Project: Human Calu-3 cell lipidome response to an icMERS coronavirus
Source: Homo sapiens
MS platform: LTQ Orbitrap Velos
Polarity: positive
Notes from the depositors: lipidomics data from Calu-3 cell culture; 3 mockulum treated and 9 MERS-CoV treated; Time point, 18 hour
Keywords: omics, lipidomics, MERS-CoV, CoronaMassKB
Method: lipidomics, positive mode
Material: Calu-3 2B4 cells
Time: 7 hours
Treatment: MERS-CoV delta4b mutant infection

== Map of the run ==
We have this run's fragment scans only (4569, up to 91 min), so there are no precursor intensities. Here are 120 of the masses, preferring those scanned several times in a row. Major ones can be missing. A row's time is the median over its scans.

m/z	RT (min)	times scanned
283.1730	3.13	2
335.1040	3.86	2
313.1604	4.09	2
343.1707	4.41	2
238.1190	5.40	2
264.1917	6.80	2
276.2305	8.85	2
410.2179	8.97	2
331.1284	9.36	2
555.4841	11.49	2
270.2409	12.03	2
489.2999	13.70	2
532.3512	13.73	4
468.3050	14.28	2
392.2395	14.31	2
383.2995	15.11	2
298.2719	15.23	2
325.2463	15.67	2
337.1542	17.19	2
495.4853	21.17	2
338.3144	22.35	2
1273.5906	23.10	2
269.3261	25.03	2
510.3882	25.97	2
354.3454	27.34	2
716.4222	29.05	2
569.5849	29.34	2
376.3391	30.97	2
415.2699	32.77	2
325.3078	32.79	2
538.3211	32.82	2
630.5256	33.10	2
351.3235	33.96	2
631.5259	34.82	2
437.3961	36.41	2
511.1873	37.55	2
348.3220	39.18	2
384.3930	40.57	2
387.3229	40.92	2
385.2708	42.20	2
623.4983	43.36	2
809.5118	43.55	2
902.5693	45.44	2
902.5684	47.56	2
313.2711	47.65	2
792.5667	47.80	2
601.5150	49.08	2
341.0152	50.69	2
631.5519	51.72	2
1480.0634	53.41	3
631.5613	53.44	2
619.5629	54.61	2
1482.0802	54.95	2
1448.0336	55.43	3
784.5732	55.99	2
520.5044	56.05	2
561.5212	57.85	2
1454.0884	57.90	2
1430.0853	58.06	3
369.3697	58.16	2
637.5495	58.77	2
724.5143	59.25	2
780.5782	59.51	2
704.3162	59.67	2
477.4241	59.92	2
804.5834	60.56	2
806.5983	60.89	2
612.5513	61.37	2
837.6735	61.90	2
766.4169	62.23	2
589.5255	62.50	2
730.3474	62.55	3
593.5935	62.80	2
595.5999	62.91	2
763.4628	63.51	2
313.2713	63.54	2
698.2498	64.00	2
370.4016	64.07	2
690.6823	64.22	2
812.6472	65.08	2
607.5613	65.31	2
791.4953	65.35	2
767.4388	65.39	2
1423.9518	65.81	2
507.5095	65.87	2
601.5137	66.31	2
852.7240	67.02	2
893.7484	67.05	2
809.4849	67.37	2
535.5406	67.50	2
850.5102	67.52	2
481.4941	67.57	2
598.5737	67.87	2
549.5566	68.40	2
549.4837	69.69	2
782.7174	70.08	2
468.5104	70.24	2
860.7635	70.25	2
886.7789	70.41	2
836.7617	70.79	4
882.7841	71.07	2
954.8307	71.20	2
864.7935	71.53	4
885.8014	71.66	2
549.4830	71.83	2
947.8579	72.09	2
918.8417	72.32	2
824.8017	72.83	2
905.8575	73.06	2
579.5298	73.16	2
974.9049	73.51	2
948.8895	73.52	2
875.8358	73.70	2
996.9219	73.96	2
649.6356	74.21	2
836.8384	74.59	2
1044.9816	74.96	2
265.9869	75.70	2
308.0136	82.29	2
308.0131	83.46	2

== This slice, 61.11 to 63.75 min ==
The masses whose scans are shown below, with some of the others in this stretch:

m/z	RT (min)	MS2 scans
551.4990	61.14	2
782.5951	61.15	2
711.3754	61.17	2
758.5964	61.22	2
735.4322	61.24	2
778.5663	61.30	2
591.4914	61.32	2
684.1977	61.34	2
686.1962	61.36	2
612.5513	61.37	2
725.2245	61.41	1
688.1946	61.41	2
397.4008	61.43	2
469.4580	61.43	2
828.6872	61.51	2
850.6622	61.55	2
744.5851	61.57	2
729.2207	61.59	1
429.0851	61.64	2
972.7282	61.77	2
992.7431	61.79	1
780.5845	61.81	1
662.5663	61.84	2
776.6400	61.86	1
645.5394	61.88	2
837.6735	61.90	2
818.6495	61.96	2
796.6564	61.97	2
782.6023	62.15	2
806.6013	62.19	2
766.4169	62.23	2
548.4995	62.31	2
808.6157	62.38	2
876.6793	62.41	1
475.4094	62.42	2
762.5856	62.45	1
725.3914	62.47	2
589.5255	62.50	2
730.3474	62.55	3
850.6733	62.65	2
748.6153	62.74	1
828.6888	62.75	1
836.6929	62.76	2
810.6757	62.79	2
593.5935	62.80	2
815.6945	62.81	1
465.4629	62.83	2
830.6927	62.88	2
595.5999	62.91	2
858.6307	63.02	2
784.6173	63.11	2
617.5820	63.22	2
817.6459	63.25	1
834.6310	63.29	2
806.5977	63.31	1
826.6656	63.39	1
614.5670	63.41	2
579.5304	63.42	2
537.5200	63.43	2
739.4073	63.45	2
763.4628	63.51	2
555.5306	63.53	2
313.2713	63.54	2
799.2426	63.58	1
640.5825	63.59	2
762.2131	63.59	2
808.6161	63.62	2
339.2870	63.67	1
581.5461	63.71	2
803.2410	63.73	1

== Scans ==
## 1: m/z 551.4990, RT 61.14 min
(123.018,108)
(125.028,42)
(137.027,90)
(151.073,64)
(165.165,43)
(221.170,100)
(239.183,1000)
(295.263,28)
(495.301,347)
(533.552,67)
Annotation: Ion formula C35H67O4+; adduct and structure open. This scan alone may not settle the call.

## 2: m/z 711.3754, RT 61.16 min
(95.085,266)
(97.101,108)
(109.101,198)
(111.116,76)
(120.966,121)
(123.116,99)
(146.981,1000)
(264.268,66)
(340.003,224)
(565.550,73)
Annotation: Small ions: 123.116 C9H15+, 111.116 C8H15+, 109.101 C8H13+, 97.101 C7H13+, 95.085 C7H11+.

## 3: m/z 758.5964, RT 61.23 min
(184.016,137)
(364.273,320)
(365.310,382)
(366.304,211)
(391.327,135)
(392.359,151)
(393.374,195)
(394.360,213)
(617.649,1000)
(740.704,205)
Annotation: Tentative composition C43H85NO7P+. This scan alone may not settle the call.

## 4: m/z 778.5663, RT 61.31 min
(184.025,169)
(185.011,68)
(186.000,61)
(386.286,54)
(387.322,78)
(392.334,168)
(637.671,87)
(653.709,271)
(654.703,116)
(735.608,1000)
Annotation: Tentative composition C43H82NNaO7P+. This scan alone may not settle the call. Much of the strong signal is not assigned to this ion.

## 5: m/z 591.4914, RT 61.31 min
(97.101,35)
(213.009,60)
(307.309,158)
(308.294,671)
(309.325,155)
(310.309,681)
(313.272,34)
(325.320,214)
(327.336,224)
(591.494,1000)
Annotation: Tentative composition C35H68NaO5+. Much of the strong signal is not assigned to this ion.

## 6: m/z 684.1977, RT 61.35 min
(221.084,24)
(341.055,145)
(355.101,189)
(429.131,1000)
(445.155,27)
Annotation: Likely siloxane background ion. This scan alone may not settle the call.

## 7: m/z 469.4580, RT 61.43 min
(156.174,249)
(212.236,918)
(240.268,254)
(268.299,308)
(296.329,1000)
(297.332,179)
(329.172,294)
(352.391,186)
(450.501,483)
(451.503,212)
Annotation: Tentative composition C30H61O3+. This scan alone may not settle the call.

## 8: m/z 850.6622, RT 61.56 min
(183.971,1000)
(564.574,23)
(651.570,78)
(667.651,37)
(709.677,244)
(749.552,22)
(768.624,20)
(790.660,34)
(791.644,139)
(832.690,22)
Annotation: Tentative composition C50H93NO7P+. This scan alone may not settle the call.

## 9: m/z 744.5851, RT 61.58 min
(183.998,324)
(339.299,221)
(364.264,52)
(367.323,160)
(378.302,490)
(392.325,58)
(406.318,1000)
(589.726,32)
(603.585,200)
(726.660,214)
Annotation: Tentative composition C42H83NO7P+. This scan alone may not settle the call.
Assigned peaks: 367.323 C26H41N+•

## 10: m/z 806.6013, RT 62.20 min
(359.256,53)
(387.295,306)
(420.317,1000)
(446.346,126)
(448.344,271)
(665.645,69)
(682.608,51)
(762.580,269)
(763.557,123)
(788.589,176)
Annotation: Tentative composition C47H85NO7P+.

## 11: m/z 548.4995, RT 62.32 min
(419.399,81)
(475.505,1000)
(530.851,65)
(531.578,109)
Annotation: Likely inorganic or metal-containing ion.

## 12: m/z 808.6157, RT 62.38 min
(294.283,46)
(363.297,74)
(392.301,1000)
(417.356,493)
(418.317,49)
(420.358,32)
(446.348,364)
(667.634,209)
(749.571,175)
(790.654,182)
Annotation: Tentative composition C47H87NO7P+. This scan alone may not settle the call.

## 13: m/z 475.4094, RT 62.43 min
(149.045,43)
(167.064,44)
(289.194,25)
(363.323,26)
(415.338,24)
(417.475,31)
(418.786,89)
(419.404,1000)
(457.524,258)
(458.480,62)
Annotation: Tentative composition C31H55O3+. This scan alone may not settle the call. Much of the strong signal is not assigned to this ion.

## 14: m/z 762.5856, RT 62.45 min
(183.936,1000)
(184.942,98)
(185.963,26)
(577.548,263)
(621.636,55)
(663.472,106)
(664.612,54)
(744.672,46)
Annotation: Tentative composition C42H83NO8P+. The selected precursor is its M+2 isotope peak.

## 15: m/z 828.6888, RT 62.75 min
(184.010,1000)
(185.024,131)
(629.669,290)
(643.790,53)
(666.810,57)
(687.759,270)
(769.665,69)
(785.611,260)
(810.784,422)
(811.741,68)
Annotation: Tentative composition C48H94NO9+. This scan alone may not settle the call.

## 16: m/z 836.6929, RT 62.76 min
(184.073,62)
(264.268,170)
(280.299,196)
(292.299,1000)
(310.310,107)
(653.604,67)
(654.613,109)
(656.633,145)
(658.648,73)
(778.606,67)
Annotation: Tentatively the lipid HexCer 44:3;O2 (C50H93NO8, [M+H]+).
Assigned peaks: 264.268 C18H34N+; 280.299 C19H38N+; 292.299 C20H38N+; 310.310 C20H40NO+; 653.604 C41H81O5+; 656.633 C44H82NO2+; 658.648 C44H84NO2+

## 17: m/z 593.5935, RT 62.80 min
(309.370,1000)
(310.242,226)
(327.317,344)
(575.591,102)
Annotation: Tentative composition C38H77N2O2+. This scan alone may not settle the call. Much of the strong signal is not assigned to this ion.

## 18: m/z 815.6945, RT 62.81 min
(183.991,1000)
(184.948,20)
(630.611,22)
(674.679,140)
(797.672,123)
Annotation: Tentative composition C47H96N2O6P+.
Assigned peaks: 183.991 C7H5O4P+•; 674.679 C45H88NO2+

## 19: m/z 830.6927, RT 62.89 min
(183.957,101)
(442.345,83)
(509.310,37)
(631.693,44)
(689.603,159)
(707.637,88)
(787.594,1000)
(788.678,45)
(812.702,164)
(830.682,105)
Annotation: Ion formula C48H97NO7P+; adduct and structure open. This scan alone may not settle the call. Much of the strong signal is not assigned to this ion.

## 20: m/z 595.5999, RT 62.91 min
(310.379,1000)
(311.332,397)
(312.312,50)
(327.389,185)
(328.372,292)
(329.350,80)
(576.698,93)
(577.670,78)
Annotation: Tentative composition C38H77N2O2+. The selected precursor is its M+2 isotope peak.

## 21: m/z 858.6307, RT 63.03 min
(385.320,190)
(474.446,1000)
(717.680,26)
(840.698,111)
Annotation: Ion formula C51H89NO7P+; adduct and structure open. This scan alone may not settle the call.

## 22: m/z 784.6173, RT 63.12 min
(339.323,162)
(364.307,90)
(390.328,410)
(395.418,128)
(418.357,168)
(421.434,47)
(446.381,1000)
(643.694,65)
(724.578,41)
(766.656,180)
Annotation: Tentative composition C45H87NO7P+. This scan alone may not settle the call.

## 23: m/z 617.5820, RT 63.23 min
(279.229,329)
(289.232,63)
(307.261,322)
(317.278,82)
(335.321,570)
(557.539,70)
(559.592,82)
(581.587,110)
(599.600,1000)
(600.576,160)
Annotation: Tentative composition C41H77O3+. This scan alone may not settle the call.

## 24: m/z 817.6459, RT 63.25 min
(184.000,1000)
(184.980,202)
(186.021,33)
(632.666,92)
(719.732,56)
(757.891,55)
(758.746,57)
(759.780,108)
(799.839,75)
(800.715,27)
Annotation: Tentative composition C48H90NaO8+. Another ion of the same compound would help confirm this.
Assigned peaks: 184.000 C7H4O6+•

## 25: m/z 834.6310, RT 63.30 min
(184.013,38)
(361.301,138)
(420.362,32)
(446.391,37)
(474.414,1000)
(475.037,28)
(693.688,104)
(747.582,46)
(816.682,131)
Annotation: Tentative composition C49H89NO7P+. This scan alone may not settle the call.

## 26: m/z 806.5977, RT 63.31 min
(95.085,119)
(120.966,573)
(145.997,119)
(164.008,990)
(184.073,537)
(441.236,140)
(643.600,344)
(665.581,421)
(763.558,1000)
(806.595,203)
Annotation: Tentative composition C45H86NNaO7P+. Likely class: Glycerophospholipids.
Assigned peaks: 95.085 C7H11+; 145.997 C2H6NNaO3P+; 164.008 C2H8NNaO4P+; 441.236 C21H39NaO6P+; 665.581 C43H78NaO3+; 763.558 C43H81NaO7P+; 806.595 C45H86NNaO7P+ precursor

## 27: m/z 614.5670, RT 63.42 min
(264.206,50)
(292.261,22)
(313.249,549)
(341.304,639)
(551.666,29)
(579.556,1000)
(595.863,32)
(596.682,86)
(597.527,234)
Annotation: Tentative composition C37H76NO5+.
Assigned peaks: 341.304 C21H41O3+

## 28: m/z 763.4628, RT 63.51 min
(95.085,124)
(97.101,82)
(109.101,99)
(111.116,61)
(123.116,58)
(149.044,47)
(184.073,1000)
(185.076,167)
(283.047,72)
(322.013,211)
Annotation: Small ions: 123.116 C9H15+, 111.116 C8H15+, 109.101 C8H13+, 97.101 C7H13+, 95.085 C7H11+.

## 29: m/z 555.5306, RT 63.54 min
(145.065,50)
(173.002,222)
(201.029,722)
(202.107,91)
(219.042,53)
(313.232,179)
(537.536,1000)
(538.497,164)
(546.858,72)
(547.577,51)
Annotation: Tentative composition C35H71O4+. This scan alone may not settle the call.

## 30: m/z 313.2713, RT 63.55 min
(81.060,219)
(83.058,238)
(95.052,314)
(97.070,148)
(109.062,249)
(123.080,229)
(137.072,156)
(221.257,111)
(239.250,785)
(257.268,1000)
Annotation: Ion formula C19H37O3+; adduct and structure open. This scan alone may not settle the call. Much of the strong signal is not assigned to this ion.

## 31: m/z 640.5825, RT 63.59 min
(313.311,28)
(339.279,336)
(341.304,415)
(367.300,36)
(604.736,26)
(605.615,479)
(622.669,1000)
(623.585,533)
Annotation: Likely inorganic or metal-containing ion.

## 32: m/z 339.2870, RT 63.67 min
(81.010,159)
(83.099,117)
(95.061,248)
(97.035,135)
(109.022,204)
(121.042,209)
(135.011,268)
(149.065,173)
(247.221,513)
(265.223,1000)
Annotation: Tentative composition C21H39O3+. This scan alone may not settle the call. Much of the strong signal is not assigned to this ion.

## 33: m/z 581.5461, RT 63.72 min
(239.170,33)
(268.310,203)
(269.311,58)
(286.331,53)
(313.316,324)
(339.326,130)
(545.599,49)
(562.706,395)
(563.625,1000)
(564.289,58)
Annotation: Tentative composition C37H73O4+. Much of the strong signal is not assigned to this ion.

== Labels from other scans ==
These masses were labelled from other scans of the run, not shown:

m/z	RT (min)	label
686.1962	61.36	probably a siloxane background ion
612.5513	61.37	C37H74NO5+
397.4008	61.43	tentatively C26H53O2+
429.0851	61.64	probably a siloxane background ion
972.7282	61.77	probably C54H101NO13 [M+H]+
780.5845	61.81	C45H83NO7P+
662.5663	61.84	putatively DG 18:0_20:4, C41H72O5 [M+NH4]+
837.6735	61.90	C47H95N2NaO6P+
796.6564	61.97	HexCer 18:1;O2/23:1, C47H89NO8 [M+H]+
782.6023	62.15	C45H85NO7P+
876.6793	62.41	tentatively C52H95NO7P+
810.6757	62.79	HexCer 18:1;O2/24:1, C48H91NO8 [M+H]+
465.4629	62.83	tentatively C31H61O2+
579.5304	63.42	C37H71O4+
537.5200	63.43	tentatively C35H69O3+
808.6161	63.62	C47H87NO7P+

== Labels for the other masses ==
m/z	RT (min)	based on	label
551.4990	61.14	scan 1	probably C35H67O4+
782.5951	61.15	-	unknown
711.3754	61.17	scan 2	unknown
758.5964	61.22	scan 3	tentatively C43H85NO7P+
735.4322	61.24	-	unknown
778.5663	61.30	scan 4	tentatively C43H82NNaO7P+ (the spectrum may be mixed)
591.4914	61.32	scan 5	tentatively C35H68NaO5+ (the spectrum may be mixed)
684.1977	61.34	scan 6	probably a siloxane background ion
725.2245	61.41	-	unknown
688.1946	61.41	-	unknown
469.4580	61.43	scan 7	tentatively C30H61O3+
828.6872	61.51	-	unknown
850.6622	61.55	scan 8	tentatively C50H93NO7P+
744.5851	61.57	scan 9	tentatively C42H83NO7P+
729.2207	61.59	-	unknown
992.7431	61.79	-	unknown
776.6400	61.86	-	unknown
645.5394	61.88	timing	probably [M+H]+ of the molecule that gives 662.5663 (putatively DG 18:0_20:4)
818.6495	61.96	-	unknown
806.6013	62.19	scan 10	tentatively C47H85NO7P+
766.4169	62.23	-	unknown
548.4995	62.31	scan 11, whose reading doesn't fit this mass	unknown
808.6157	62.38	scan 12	tentatively C47H87NO7P+
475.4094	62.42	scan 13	tentatively C31H55O3+ (the spectrum may be mixed)
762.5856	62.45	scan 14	perhaps an isotope peak of C42H83NO8P+
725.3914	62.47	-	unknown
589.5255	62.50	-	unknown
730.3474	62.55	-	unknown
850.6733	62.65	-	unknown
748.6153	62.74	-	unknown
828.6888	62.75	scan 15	tentatively C48H94NO9+
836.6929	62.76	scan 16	tentatively HexCer 44:3;O2, C50H93NO8 [M+H]+
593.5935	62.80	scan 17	tentatively C38H77N2O2+ (the spectrum may be mixed)
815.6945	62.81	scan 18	tentatively C47H96N2O6P+
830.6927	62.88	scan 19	probably C48H97NO7P+ (the spectrum may be mixed)
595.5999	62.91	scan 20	perhaps an isotope peak of C38H77N2O2+
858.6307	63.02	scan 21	probably C51H89NO7P+
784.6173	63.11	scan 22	tentatively C45H87NO7P+
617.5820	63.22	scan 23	tentatively C41H77O3+
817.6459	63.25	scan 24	tentatively C48H90NaO8+
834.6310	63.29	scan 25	tentatively C49H89NO7P+
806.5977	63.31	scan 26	tentatively C45H86NNaO7P+
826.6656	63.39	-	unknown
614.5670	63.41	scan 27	tentatively C37H76NO5+
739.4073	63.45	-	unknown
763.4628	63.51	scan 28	unknown
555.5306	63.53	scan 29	tentatively C35H71O4+
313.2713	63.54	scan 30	probably C19H37O3+ (the spectrum may be mixed)
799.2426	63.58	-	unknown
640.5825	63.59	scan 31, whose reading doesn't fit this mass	unknown
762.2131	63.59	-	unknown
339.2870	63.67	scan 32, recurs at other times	tentatively C21H39O3+ (the spectrum may be mixed) (perhaps background, or a peak's tail)
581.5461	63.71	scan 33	tentatively C37H73O4+ (the spectrum may be mixed)
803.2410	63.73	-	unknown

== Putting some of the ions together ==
- At 61.84 min, 2 masses probably come from one molecule, putatively DG 18:0_20:4 (C41H72O5): 662.5663 [M+NH4]+ and 645.5394 [M+H]+.